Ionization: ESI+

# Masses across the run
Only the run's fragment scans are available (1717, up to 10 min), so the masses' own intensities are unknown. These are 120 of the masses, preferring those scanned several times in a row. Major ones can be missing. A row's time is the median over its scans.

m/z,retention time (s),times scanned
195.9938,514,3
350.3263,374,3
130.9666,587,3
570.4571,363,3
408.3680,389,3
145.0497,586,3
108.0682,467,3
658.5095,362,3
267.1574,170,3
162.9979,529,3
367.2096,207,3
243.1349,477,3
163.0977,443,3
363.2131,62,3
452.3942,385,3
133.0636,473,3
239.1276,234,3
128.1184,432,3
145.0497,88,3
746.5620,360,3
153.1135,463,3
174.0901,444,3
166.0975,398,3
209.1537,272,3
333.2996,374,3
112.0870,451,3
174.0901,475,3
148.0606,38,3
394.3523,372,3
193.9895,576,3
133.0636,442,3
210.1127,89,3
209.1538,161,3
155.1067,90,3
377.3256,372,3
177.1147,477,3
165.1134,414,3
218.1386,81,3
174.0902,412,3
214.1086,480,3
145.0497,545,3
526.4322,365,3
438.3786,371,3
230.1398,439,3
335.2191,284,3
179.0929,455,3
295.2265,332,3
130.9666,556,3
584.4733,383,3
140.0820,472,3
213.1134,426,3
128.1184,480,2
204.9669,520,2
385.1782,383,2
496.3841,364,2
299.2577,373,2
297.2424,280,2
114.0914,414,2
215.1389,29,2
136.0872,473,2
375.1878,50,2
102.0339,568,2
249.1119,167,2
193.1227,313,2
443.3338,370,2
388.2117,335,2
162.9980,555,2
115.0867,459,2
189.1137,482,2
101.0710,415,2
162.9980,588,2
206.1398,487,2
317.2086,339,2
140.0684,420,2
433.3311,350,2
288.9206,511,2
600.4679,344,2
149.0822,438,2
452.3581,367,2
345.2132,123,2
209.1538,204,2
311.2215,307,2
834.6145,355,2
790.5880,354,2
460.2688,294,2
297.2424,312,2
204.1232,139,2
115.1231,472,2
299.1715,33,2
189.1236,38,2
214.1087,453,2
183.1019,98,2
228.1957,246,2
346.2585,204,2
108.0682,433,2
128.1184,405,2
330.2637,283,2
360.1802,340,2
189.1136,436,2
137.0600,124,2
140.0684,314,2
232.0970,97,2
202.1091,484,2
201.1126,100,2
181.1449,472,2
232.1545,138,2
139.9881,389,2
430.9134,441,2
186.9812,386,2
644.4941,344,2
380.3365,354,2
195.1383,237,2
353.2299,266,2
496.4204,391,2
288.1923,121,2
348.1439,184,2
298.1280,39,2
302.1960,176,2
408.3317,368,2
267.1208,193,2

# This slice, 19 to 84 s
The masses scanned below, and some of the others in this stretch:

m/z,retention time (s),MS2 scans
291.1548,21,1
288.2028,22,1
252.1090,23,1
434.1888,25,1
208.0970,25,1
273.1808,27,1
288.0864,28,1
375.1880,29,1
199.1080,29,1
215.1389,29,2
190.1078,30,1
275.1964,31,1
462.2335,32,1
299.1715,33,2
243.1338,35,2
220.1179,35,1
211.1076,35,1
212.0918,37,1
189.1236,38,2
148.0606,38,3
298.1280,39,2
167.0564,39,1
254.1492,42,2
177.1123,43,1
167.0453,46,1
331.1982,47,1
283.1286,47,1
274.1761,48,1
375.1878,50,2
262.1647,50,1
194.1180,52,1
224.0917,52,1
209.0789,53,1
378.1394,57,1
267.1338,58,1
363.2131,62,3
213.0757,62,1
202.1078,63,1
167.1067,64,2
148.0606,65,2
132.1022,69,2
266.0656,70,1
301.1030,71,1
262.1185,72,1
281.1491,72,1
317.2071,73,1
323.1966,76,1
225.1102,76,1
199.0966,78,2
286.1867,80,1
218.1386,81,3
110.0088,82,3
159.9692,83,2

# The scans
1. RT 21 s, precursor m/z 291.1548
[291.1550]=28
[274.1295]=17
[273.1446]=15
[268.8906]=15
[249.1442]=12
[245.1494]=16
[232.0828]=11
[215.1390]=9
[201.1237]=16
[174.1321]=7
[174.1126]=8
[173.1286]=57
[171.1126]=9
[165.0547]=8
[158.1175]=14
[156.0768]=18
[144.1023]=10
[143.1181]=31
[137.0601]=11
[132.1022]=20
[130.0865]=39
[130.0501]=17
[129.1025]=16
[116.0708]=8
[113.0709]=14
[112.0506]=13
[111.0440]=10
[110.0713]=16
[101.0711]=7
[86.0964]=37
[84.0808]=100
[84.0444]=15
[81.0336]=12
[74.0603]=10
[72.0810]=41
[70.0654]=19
Likely formula C12H22N2O6 ([M+H]+, ion C12H23N2O6+). Class: Carboxylic acids and derivatives.
Chance of each structure for C12H22N2O6 [M+H]+: CC(O)(CC(=O)O)CC(=O)NC(CCCCN)C(=O)O, p=0.17 | CC(O)(CC(=O)O)CC(=O)NCCCCC(N)C(=O)O (in silico), p=0.06 | something else, p=0.77
Peaks: 291.1550 = C12H23N2O6+ precursor | 274.1295 = C12H20NO6+ (loss of NH3) | 273.1446 = C12H21N2O5+ (loss of H2O) | 249.1442 = C10H21N2O5+ (loss of C2H2O) | 245.1494 = C11H21N2O4+ (loss of CH2O2) | 215.1390 = C10H19N2O3+ (loss of C2H4O3) | 201.1237 = C9H17N2O3+ (loss of C3H6O3) | 174.1126 = C8H16NO3+ | 173.1286 = C8H17N2O2+ | 171.1126 = C8H15N2O2+ | 165.0547 = C9H9O3+ | 158.1175 = C8H16NO2+ | 144.1023 = C7H14NO2+ | 143.1181 = C7H15N2O+ | 137.0601 = C8H9O2+ | 132.1022 = C6H14NO2+ | 130.0865 = C6H12NO2+ | 130.0501 = C5H8NO3+ | 129.1025 = C6H13N2O+ | 116.0708 = C5H10NO2+ | 113.0709 = C5H9N2O+ | 111.0440 = C6H7O2+ | 101.0711 = C4H9N2O+ | 86.0964 = C5H12N+ | 84.0808 = C5H10N+ | 84.0444 = C4H6NO+ | 81.0336 = C5H5O+ | 74.0603 = C3H8NO+ | 72.0810 = C4H10N+ | 70.0654 = C4H8N+

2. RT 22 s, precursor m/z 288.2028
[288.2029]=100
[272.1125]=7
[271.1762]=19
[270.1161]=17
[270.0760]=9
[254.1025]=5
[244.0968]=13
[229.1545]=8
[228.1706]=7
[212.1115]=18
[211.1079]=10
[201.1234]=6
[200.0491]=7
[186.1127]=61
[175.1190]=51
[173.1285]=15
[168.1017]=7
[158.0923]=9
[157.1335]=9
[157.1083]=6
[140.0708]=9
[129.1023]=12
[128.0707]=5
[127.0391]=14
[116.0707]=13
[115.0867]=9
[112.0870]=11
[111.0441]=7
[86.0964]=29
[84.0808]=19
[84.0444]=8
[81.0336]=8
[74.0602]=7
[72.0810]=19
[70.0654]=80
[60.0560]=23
[M+H]+ of C12H25N5O3; a weak lead is CCC(C)C(NC(=O)C(N)CCCN=C(N)N)C(=O)O or something close to it. Class: Carboxylic acids and derivatives.
Peaks: 288.2029 = C12H26N5O3+ precursor | 271.1762 = C12H23N4O3+ (loss of NH3) | 229.1545 = C11H21N2O3+ (loss of CH5N3) | 228.1706 = C11H22N3O2+ (loss of CH4N2O) | 201.1234 = C9H17N2O3+ (loss of C3H9N3) | 186.1127 = C9H16NO3+ | 175.1190 = C6H15N4O2+ | 173.1285 = C8H17N2O2+ | 168.1017 = C9H14NO2+ | 158.0923 = C6H12N3O2+ | 157.1335 = C8H17N2O+ | 157.1083 = C6H13N4O+ | 140.0708 = C7H10NO2+ | 129.1023 = C6H13N2O+ | 128.0707 = C6H10NO2+ | 127.0391 = C6H7O3+ | 116.0707 = C5H10NO2+ | 115.0867 = C5H11N2O+ | 112.0870 = C5H10N3+ | 111.0441 = C6H7O2+ | 86.0964 = C5H12N+ | 84.0808 = C5H10N+ | 84.0444 = C4H6NO+ | 81.0336 = C5H5O+ | 74.0602 = C3H8NO+ | 72.0810 = C4H10N+ | 70.0654 = C4H8N+

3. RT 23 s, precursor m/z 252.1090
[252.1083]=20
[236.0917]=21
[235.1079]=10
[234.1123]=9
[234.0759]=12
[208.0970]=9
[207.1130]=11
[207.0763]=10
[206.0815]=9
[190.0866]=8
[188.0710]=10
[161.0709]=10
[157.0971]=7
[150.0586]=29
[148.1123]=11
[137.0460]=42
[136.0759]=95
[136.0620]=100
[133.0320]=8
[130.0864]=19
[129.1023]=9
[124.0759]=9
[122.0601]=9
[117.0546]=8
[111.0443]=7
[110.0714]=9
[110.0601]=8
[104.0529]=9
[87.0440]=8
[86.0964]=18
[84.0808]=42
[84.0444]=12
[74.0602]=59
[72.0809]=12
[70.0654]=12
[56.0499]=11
Best ion formula, uncertain: C10H14N5O3+.
Chance of each structure for C10H13N5O3 [M+H]+: cordycepin, Nc1ncnc2c1ncn2C1OC(CO)CC1O, p=0.26 | 5-(6-aminopurin-9-yl)-4-(hydroxymethyl)oxolan-3-ol, Nc1ncnc2c1ncn2C1OCC(O)C1CO, p=0.05 | Oxetanocin A, Nc1ncnc2c1ncn2C1OC(CO)C1CO, p=0.05 | Nc1ncnc2c1ncn2C1OCC(CO)C1O, p=0.05 | 5'-deoxyadenosine, CC1OC(n2cnc3c(N)ncnc32)C(O)C1O, p=0.04 | something else, p=0.55
Peaks: 252.1083 = C10H14N5O3+ precursor | 161.0709 = C9H9N2O+ (loss of CH5N3O2) | 157.0971 = C7H13N2O2+ (loss of C3HN3O) | 137.0460 = C5H5N4O+ | 136.0759 = C8H10NO+ | 136.0620 = C5H6N5+ | 130.0864 = C6H12NO2+ | 124.0759 = C7H10NO+ | 122.0601 = C7H8NO+ | 117.0546 = C5H9O3+ | 111.0443 = C6H7O2+ | 110.0714 = C5H8N3+ | 110.0601 = C6H8NO+ | 87.0440 = C4H7O2+ | 84.0808 = C5H10N+ | 84.0444 = C4H6NO+ | 74.0602 = C3H8NO+ | 72.0809 = C4H10N+ | 70.0654 = C4H8N+ | 56.0499 = C3H6N+

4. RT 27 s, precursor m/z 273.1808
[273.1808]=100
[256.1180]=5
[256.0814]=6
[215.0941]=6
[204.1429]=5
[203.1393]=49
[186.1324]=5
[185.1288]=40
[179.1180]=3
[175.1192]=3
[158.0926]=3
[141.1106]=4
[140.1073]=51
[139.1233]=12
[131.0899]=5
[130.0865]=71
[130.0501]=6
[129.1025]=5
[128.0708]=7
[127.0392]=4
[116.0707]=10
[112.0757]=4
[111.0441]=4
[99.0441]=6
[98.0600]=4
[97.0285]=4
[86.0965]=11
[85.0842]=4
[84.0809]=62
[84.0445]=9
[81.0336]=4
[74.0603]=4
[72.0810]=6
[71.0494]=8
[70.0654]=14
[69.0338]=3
Likely formula C13H24N2O4 ([M+H]+, ion C13H25N2O4+). Class: Carboxylic acids and derivatives.
Chance of each structure for C13H24N2O4 [M+H]+: CCCC(=O)NC(CCCCNC(=O)CC)C(=O)O (in silico), p=0.10 | CCCC(=O)NCCCCC(NC(=O)CC)C(=O)O (in silico), p=0.05 | something else, p=0.85
Peaks: 273.1808 = C13H25N2O4+ precursor | 203.1393 = C9H19N2O3+ (loss of C4H6O) | 185.1288 = C9H17N2O2+ (loss of C4H8O2) | 179.1180 = C10H15N2O+ | 140.1073 = C8H14NO+ | 139.1233 = C8H15N2+ | 130.0865 = C6H12NO2+ | 130.0501 = C5H8NO3+ | 129.1025 = C6H13N2O+ | 128.0708 = C6H10NO2+ | 127.0392 = C6H7O3+ | 116.0707 = C5H10NO2+ | 112.0757 = C6H10NO+ | 111.0441 = C6H7O2+ | 99.0441 = C5H7O2+ | 98.0600 = C5H8NO+ | 97.0285 = C5H5O2+ | 86.0965 = C5H12N+ | 84.0809 = C5H10N+ | 84.0445 = C4H6NO+ | 81.0336 = C5H5O+ | 74.0603 = C3H8NO+ | 72.0810 = C4H10N+ | 71.0494 = C4H7O+ | 70.0654 = C4H8N+ | 69.0338 = C4H5O+

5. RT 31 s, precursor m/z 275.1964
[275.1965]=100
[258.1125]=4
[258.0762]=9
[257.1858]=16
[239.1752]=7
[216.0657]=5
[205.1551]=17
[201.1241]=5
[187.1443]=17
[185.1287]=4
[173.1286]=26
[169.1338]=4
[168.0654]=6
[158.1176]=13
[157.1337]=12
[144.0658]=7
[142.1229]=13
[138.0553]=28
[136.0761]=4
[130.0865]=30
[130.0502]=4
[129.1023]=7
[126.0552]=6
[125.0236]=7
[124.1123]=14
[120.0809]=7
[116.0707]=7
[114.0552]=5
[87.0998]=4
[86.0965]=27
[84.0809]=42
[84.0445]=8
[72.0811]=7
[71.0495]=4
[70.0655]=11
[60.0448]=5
Likely formula C13H26N2O4 ([M+H]+, ion C13H27N2O4+). Class: Carboxylic acids and derivatives.
Chance of each structure for C13H26N2O4 [M+H]+: CCCC(=O)NC(CCCCNCC(C)O)C(=O)O (in silico), p=0.13 | something else, p=0.87
Peaks: 275.1965 = C13H27N2O4+ precursor | 257.1858 = C13H25N2O3+ (loss of H2O) | 239.1752 = C13H23N2O2+ (loss of 2 H2O) | 205.1551 = C9H21N2O3+ (loss of C4H6O) | 201.1241 = C9H17N2O3+ (loss of C4H10O) | 187.1443 = C9H19N2O2+ (loss of C4H8O2) | 185.1287 = C9H17N2O2+ (loss of C4H10O2) | 173.1286 = C8H17N2O2+ | 169.1338 = C9H17N2O+ | 158.1176 = C8H16NO2+ | 157.1337 = C8H17N2O+ | 144.0658 = C6H10NO3+ | 142.1229 = C8H16NO+ | 138.0553 = C7H8NO2+ | 136.0761 = C8H10NO+ | 130.0865 = C6H12NO2+ | 130.0502 = C5H8NO3+ | 129.1023 = C6H13N2O+ | 126.0552 = C6H8NO2+ | 125.0236 = C6H5O3+ | 124.1123 = C8H14N+ | 120.0809 = C8H10N+ | 116.0707 = C5H10NO2+ | 114.0552 = C5H8NO2+ | 86.0965 = C5H12N+ | 84.0809 = C5H10N+ | 84.0445 = C4H6NO+ | 72.0811 = C4H10N+ | 71.0495 = C4H7O+ | 70.0655 = C4H8N+ | 60.0448 = C2H6NO+

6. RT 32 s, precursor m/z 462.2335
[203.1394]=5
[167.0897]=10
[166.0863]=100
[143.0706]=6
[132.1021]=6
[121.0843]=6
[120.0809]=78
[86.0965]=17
Low-mass fragments fit 143.0706 C7H11O3+, 132.1021 C6H14NO2+, 120.0809 C8H10N+, 86.0965 C5H12N+. Possible markers: 120.0809 (phenylalanine immonium), 86.0965 (leucine or isoleucine immonium).

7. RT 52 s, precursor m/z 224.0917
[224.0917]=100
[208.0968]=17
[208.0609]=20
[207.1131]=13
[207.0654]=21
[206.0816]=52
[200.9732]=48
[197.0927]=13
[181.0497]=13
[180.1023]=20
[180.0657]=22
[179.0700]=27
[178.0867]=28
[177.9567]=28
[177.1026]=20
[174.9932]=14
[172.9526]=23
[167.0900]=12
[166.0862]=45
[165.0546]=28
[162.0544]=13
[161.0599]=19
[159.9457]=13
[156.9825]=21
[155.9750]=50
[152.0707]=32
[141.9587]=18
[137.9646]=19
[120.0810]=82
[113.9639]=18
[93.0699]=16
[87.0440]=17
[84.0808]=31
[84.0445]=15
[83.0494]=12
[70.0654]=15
Likely formula C11H13NO4 ([M+H]+, ion C11H14NO4+).
Peaks: 224.0917 = C11H14NO4+ precursor | 208.0609 = C10H10NO4+ (loss of CH4) | 207.0654 = C11H11O4+ (loss of NH3) | 206.0816 = C11H12NO3+ (loss of H2O) | 181.0497 = C9H9O4+ (loss of C2H5N) | 180.1023 = C10H14NO2+ (loss of CO2) | 180.0657 = C9H10NO3+ (loss of C2H4O) | 179.0700 = C10H11O3+ (loss of CH3NO) | 178.0867 = C10H12NO2+ (loss of CH2O2) | 166.0862 = C9H12NO2+ (loss of C2H2O2) | 165.0546 = C9H9O3+ (loss of C2H5NO) | 162.0544 = C9H8NO2+ (loss of C2H6O2) | 161.0599 = C10H9O2+ (loss of CH5NO2) | 152.0707 = C8H10NO2+ (loss of C3H4O2) | 120.0810 = C8H10N+ | 93.0699 = C7H9+ | 87.0440 = C4H7O2+ | 84.0808 = C5H10N+ | 84.0445 = C4H6NO+ | 83.0494 = C5H7O+ | 70.0654 = C4H8N+

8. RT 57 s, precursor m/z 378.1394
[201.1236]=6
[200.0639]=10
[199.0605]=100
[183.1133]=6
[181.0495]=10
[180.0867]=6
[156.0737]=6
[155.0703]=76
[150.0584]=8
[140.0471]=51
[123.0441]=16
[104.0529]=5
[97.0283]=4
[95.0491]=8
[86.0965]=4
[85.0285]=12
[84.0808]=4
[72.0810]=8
The ion is C15H24NO10+. Class: Tannins.
Peaks: 199.0605 = C9H11O5+ | 181.0495 = C9H9O4+ | 180.0867 = C6H14NO5+ | 155.0703 = C8H11O3+ | 140.0471 = C7H8O3+• | 123.0441 = C7H7O2+ | 97.0283 = C5H5O2+ | 95.0491 = C6H7O+ | 85.0285 = C4H5O2+

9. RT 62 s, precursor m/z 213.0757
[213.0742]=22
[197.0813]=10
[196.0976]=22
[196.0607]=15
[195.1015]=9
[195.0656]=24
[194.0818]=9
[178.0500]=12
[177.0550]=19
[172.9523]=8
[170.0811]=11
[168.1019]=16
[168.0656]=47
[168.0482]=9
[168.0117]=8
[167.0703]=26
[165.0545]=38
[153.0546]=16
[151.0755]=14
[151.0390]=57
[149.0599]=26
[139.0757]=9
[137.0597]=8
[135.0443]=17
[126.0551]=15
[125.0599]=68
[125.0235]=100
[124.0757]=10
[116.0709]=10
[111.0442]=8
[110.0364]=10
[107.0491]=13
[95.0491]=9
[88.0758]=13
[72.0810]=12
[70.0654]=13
Formula C10H12O5 ([M+H]+), rings plus double bonds: 5. No structure assigned.
Peaks: 213.0742 = C10H13O5+ precursor | 195.0656 = C10H11O4+ (loss of H2O) | 177.0550 = C10H9O3+ (loss of 2 H2O) | 167.0703 = C9H11O3+ (loss of CH2O2) | 165.0545 = C9H9O3+ (loss of CH4O2) | 153.0546 = C8H9O3+ (loss of C2H4O2) | 151.0755 = C9H11O2+ (loss of CH2O3) | 151.0390 = C8H7O3+ (loss of C2H6O2) | 149.0599 = C9H9O2+ (loss of CH2O2 + H2O) | 139.0757 = C8H11O2+ (loss of C2H2O3) | 137.0597 = C8H9O2+ (loss of C2H4O3) | 135.0443 = C8H7O2+ (loss of C2H6O3) | 125.0599 = C7H9O2+ (loss of C3H4O3) | 125.0235 = C6H5O3+ (loss of C4H8O2) | 111.0442 = C6H7O2+ | 107.0491 = C7H7O+ | 95.0491 = C6H7O+

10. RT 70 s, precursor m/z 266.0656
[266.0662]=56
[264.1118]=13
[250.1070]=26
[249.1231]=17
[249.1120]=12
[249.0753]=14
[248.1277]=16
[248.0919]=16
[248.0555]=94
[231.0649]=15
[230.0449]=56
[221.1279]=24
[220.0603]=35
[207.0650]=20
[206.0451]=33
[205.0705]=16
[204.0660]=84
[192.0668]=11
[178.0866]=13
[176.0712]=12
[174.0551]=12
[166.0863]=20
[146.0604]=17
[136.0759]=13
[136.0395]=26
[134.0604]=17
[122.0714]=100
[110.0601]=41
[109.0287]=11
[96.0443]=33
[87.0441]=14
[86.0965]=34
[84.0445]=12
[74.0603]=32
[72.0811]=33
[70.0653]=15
Likely formula C12H11NO6 ([M+H]+, ion C12H12NO6+).
Peaks: 266.0662 = C12H12NO6+ precursor | 248.0555 = C12H10NO5+ (loss of H2O) | 230.0449 = C12H8NO4+ (loss of 2 H2O) | 220.0603 = C11H10NO4+ (loss of CH2O2) | 207.0650 = C11H11O4+ (loss of CHNO2) | 206.0451 = C10H8NO4+ (loss of C2H4O2) | 204.0660 = C11H10NO3+ (loss of CH2O3) | 178.0866 = C10H12NO2+ (loss of C2O4) | 176.0712 = C10H10NO2+ (loss of C2H2O4) | 174.0551 = C10H8NO2+ (loss of C2H4O4) | 166.0863 = C9H12NO2+ (loss of C3O4) | 146.0604 = C9H8NO+ | 136.0759 = C8H10NO+ | 136.0395 = C7H6NO2+ | 134.0604 = C8H8NO+ | 110.0601 = C6H8NO+ | 109.0287 = C6H5O2+ | 96.0443 = C5H6NO+ | 87.0441 = C4H7O2+ | 84.0445 = C4H6NO+ | 70.0653 = C4H8N+

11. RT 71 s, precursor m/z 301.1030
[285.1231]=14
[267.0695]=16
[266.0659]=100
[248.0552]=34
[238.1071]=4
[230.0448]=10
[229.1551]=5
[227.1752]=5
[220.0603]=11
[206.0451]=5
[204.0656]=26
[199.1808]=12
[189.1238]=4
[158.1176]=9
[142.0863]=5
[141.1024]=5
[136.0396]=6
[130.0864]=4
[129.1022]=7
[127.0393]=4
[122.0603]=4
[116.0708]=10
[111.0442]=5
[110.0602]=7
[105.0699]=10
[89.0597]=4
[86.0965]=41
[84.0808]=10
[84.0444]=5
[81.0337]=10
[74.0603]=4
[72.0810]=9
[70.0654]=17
[M+NH4]+ of C12H13NO7; a weak lead is O=C(O)CCC(Nc1c(O)cccc1C(=O)O)C(=O)O or something close to it.
Chance of each structure for C12H13NO7 [M+NH4]+: O=C(O)CCC(Nc1c(O)cccc1C(=O)O)C(=O)O, p=0.27 | O=C(O)CCC(Nc1cc(C(=O)O)ccc1O)C(=O)O, p=0.21 | something else, p=0.52
Peaks: 266.0659 = C12H12NO6+ (loss of H2O + NH3) | 248.0552 = C12H10NO5+ (loss of 2 H2O + NH3) | 230.0448 = C12H8NO4+ | 220.0603 = C11H10NO4+ | 206.0451 = C10H8NO4+ | 204.0656 = C11H10NO3+ | 142.0863 = C7H12NO2+ | 141.1024 = C7H13N2O+ | 136.0396 = C7H6NO2+ | 130.0864 = C6H12NO2+ | 129.1022 = C6H13N2O+ | 127.0393 = C6H7O3+ | 122.0603 = C7H8NO+ | 116.0708 = C5H10NO2+ | 111.0442 = C6H7O2+ | 110.0602 = C6H8NO+ | 105.0699 = C8H9+ | 89.0597 = C4H9O2+ | 86.0965 = C5H12N+ | 84.0808 = C5H10N+ | 84.0444 = C4H6NO+ | 81.0337 = C5H5O+ | 74.0603 = C3H8NO+ | 72.0810 = C4H10N+ | 70.0654 = C4H8N+

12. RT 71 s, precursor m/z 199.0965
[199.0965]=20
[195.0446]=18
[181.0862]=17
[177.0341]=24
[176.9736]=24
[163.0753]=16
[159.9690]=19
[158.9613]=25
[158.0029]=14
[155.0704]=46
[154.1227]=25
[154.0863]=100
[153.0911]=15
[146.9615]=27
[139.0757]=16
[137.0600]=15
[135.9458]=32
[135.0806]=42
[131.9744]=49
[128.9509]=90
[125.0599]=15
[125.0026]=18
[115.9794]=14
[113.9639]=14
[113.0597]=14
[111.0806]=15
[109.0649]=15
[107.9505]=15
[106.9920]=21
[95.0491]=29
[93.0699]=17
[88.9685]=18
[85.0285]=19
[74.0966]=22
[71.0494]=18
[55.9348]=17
Best ion formula, uncertain: C10H15O4+. A better scan would help confirm this. Much of the strong signal is not assigned to this ion.

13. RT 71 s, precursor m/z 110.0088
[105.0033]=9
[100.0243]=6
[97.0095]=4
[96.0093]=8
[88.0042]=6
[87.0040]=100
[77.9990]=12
Likely magnesium adduct ion: MgC3H4NO2+.

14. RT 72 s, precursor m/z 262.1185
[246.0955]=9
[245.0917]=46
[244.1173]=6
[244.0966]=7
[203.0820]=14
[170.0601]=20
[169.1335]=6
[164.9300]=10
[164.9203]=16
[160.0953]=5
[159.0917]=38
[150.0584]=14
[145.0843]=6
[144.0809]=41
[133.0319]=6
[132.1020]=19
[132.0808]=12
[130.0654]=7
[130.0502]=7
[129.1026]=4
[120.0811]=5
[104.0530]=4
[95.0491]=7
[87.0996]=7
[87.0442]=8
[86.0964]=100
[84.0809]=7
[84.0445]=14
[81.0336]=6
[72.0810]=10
[M+H]+ of C13H15N3O3; probably Trp-gly, NC(Cc1c[nH]c2ccccc12)C(=O)NCC(=O)O or a near isomer. Class: Carboxylic acids and derivatives.
Peaks: 245.0917 = C13H13N2O3+ (loss of NH3) | 203.0820 = C11H11N2O2+ (loss of C2H5NO) | 170.0601 = C11H8NO+ (loss of C2H8N2O2) | 159.0917 = C10H11N2+ | 144.0809 = C10H10N+ | 132.0808 = C9H10N+ | 130.0654 = C9H8N+ | 130.0502 = C5H8NO3+ | 120.0811 = C8H10N+ | 95.0491 = C6H7O+ | 87.0442 = C4H7O2+ | 86.0964 = C5H12N+ | 84.0809 = C5H10N+ | 84.0445 = C4H6NO+ | 81.0336 = C5H5O+ | 72.0810 = C4H10N+

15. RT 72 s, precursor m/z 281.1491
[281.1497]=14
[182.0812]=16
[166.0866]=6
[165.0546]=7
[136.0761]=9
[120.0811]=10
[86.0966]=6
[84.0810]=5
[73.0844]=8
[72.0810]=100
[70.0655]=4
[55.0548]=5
[M+H]+ of C14H20N2O4; probably Val-Tyr, CC(C)C(N)C(=O)NC(Cc1ccc(O)cc1)C(=O)O or a near isomer. Class: Carboxylic acids and derivatives.
Peaks: 281.1497 = C14H21N2O4+ precursor | 182.0812 = C9H12NO3+ (loss of C5H9NO) | 166.0866 = C9H12NO2+ | 165.0546 = C9H9O3+ | 136.0761 = C8H10NO+ | 120.0811 = C8H10N+ | 86.0966 = C5H12N+ | 84.0810 = C5H10N+ | 72.0810 = C4H10N+ | 70.0655 = C4H8N+ | 55.0548 = C4H7+

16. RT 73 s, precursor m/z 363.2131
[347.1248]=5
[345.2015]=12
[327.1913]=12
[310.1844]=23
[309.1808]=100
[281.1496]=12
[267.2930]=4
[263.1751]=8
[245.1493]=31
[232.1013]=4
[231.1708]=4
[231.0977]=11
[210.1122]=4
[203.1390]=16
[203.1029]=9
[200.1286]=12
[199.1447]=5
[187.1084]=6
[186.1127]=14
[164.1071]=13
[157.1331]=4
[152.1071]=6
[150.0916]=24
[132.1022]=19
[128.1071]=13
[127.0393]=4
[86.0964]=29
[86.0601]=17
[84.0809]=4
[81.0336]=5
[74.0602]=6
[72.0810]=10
Likely formula C16H30N2O7 ([M+H]+, ion C16H31N2O7+).
Peaks: 345.2015 = C16H29N2O6+ (loss of H2O) | 327.1913 = C16H27N2O5+ (loss of 2 H2O) | 309.1808 = C16H25N2O4+ (loss of 3 H2O) | 281.1496 = C14H21N2O4+ | 263.1751 = C15H23N2O2+ | 245.1493 = C11H21N2O4+ | 231.1708 = C11H23N2O3+ | 231.0977 = C9H15N2O5+ | 203.1390 = C9H19N2O3+ | 203.1029 = C8H15N2O4+ | 200.1286 = C10H18NO3+ | 199.1447 = C10H19N2O2+ | 187.1084 = C8H15N2O3+ | 186.1127 = C9H16NO3+ | 164.1071 = C10H14NO+ | 157.1331 = C8H17N2O+ | 152.1071 = C9H14NO+ | 150.0916 = C9H12NO+ | 132.1022 = C6H14NO2+ | 128.1071 = C7H14NO+ | 127.0393 = C6H7O3+ | 86.0964 = C5H12N+ | 86.0601 = C4H8NO+ | 84.0809 = C5H10N+ | 81.0336 = C5H5O+ | 74.0602 = C3H8NO+ | 72.0810 = C4H10N+

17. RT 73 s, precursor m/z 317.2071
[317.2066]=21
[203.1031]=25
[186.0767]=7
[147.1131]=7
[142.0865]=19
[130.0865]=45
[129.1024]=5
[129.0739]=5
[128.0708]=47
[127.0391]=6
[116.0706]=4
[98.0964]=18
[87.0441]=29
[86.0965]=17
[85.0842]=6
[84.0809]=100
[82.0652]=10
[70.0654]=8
Likely formula C15H28N2O5 ([M+H]+, ion C15H29N2O5+). Class: Carboxylic acids and derivatives.
Peaks: 317.2066 = C15H29N2O5+ precursor | 203.1031 = C8H15N2O4+ | 186.0767 = C8H12NO4+ | 147.1131 = C6H15N2O2+ | 142.0865 = C7H12NO2+ | 130.0865 = C6H12NO2+ | 129.1024 = C6H13N2O+ | 128.0708 = C6H10NO2+ | 127.0391 = C6H7O3+ | 116.0706 = C5H10NO2+ | 98.0964 = C6H12N+ | 87.0441 = C4H7O2+ | 86.0965 = C5H12N+ | 84.0809 = C5H10N+ | 82.0652 = C5H8N+ | 70.0654 = C4H8N+

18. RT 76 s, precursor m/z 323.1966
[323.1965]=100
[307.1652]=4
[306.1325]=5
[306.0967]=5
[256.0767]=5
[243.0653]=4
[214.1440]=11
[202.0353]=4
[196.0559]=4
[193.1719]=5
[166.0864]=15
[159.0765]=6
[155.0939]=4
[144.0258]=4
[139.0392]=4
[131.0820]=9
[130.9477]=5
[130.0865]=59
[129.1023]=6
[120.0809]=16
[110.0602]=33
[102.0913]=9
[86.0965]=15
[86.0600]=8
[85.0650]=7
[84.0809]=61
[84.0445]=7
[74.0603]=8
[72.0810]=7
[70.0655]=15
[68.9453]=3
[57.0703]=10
Best ion formula, uncertain: C17H27N2O4+.
Peaks: 323.1965 = C17H27N2O4+ precursor | 307.1652 = C16H23N2O4+ (loss of CH4) | 214.1440 = C11H20NO3+ | 166.0864 = C9H12NO2+ | 159.0765 = C6H11N2O3+ | 139.0392 = C7H7O3+ | 131.0820 = C5H11N2O2+ | 130.0865 = C6H12NO2+ | 129.1023 = C6H13N2O+ | 120.0809 = C8H10N+ | 110.0602 = C6H8NO+ | 102.0913 = C5H12NO+ | 86.0965 = C5H12N+ | 86.0600 = C4H8NO+ | 85.0650 = C5H9O+ | 84.0809 = C5H10N+ | 84.0445 = C4H6NO+ | 74.0603 = C3H8NO+ | 72.0810 = C4H10N+ | 70.0655 = C4H8N+ | 57.0703 = C4H9+

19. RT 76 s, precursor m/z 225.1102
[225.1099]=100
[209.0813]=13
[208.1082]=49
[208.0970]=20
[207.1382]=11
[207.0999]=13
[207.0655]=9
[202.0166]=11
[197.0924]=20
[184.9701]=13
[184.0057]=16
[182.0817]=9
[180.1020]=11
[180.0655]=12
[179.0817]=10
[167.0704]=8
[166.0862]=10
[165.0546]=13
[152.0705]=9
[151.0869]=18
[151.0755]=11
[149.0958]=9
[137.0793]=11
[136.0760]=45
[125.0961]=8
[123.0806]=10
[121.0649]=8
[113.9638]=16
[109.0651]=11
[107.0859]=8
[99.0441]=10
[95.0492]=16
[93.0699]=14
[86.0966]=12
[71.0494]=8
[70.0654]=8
Mass differences fit H2O to 207.0999. Low-mass fragments fit 167.0704 C9H11O3+, 152.0705 C8H10NO2+, 151.0869 C8H11N2O+, 151.0755 C9H11O2+, 149.0958 C10H13O+, 125.0961 C8H13O+, 99.0441 C5H7O2+, 93.0699 C7H9+, 86.0966 C5H12N+, 71.0494 C4H7O+, 70.0654 C4H8N+. Possible markers: 86.0966 (leucine or isoleucine immonium), 70.0654 (proline immonium).

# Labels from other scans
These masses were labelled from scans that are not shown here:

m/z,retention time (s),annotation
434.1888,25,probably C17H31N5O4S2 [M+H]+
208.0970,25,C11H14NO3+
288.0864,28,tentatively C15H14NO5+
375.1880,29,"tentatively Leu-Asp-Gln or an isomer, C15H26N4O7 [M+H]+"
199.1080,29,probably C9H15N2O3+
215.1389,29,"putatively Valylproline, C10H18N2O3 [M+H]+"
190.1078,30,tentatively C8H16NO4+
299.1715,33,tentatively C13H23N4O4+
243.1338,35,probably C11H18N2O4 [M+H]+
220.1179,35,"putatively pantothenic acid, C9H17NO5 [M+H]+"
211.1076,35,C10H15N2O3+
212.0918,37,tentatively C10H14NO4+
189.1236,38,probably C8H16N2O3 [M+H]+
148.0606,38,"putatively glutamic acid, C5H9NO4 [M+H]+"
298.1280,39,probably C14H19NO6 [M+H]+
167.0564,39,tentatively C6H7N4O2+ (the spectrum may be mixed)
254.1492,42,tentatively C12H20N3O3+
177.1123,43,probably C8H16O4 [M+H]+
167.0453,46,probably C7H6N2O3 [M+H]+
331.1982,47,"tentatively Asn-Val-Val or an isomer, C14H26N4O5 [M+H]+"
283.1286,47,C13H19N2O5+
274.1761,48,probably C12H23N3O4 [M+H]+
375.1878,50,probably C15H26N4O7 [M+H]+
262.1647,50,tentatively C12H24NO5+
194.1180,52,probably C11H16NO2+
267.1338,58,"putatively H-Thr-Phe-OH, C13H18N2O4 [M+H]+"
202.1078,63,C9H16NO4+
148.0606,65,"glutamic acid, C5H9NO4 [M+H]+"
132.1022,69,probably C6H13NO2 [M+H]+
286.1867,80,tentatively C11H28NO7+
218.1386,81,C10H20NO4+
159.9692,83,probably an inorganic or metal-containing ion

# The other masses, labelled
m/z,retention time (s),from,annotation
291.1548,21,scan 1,probably C12H22N2O6 [M+H]+
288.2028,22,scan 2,"tentatively CCC(C)C(NC(=O)C(N)CCCN=C(N)N)C(=O)O or an isomer, C12H25N5O3 [M+H]+"
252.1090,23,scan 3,tentatively C10H14N5O3+
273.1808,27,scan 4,probably C13H24N2O4 [M+H]+
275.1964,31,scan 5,probably C13H26N2O4 [M+H]+
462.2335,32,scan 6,no label
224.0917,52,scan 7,probably C11H13NO4 [M+H]+
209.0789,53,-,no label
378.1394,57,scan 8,C15H24NO10+
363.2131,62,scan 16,probably C16H30N2O7 [M+H]+
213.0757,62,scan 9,probably C10H12O5 [M+H]+
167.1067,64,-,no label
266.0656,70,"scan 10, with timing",probably [M+H-H2O]+ of the molecule that gives 301.1030 (tentatively O=C(O)CCC(Nc1c(O)cccc1C(=O)O)C(=O)O or an isomer)
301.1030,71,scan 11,"tentatively O=C(O)CCC(Nc1c(O)cccc1C(=O)O)C(=O)O or an isomer, C12H13NO7 [M+NH4]+"
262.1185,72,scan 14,"likely Trp-gly or an isomer, C13H15N3O3 [M+H]+"
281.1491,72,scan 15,"likely Val-Tyr or an isomer, C14H20N2O4 [M+H]+"
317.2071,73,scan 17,probably C15H28N2O5 [M+H]+
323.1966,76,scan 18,tentatively C17H27N2O4+
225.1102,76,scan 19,no label
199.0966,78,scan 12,tentatively C10H15O4+ (the spectrum may be mixed)
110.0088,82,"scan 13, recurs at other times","probably a magnesium adduct ion (perhaps background, or a peak's tail)"

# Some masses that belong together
- At 71 s, 2 masses probably come from one molecule, tentatively O=C(O)CCC(Nc1c(O)cccc1C(=O)O)C(=O)O or an isomer (C12H13NO7): 301.1030 [M+NH4]+ and 266.0656 [M+H-H2O]+.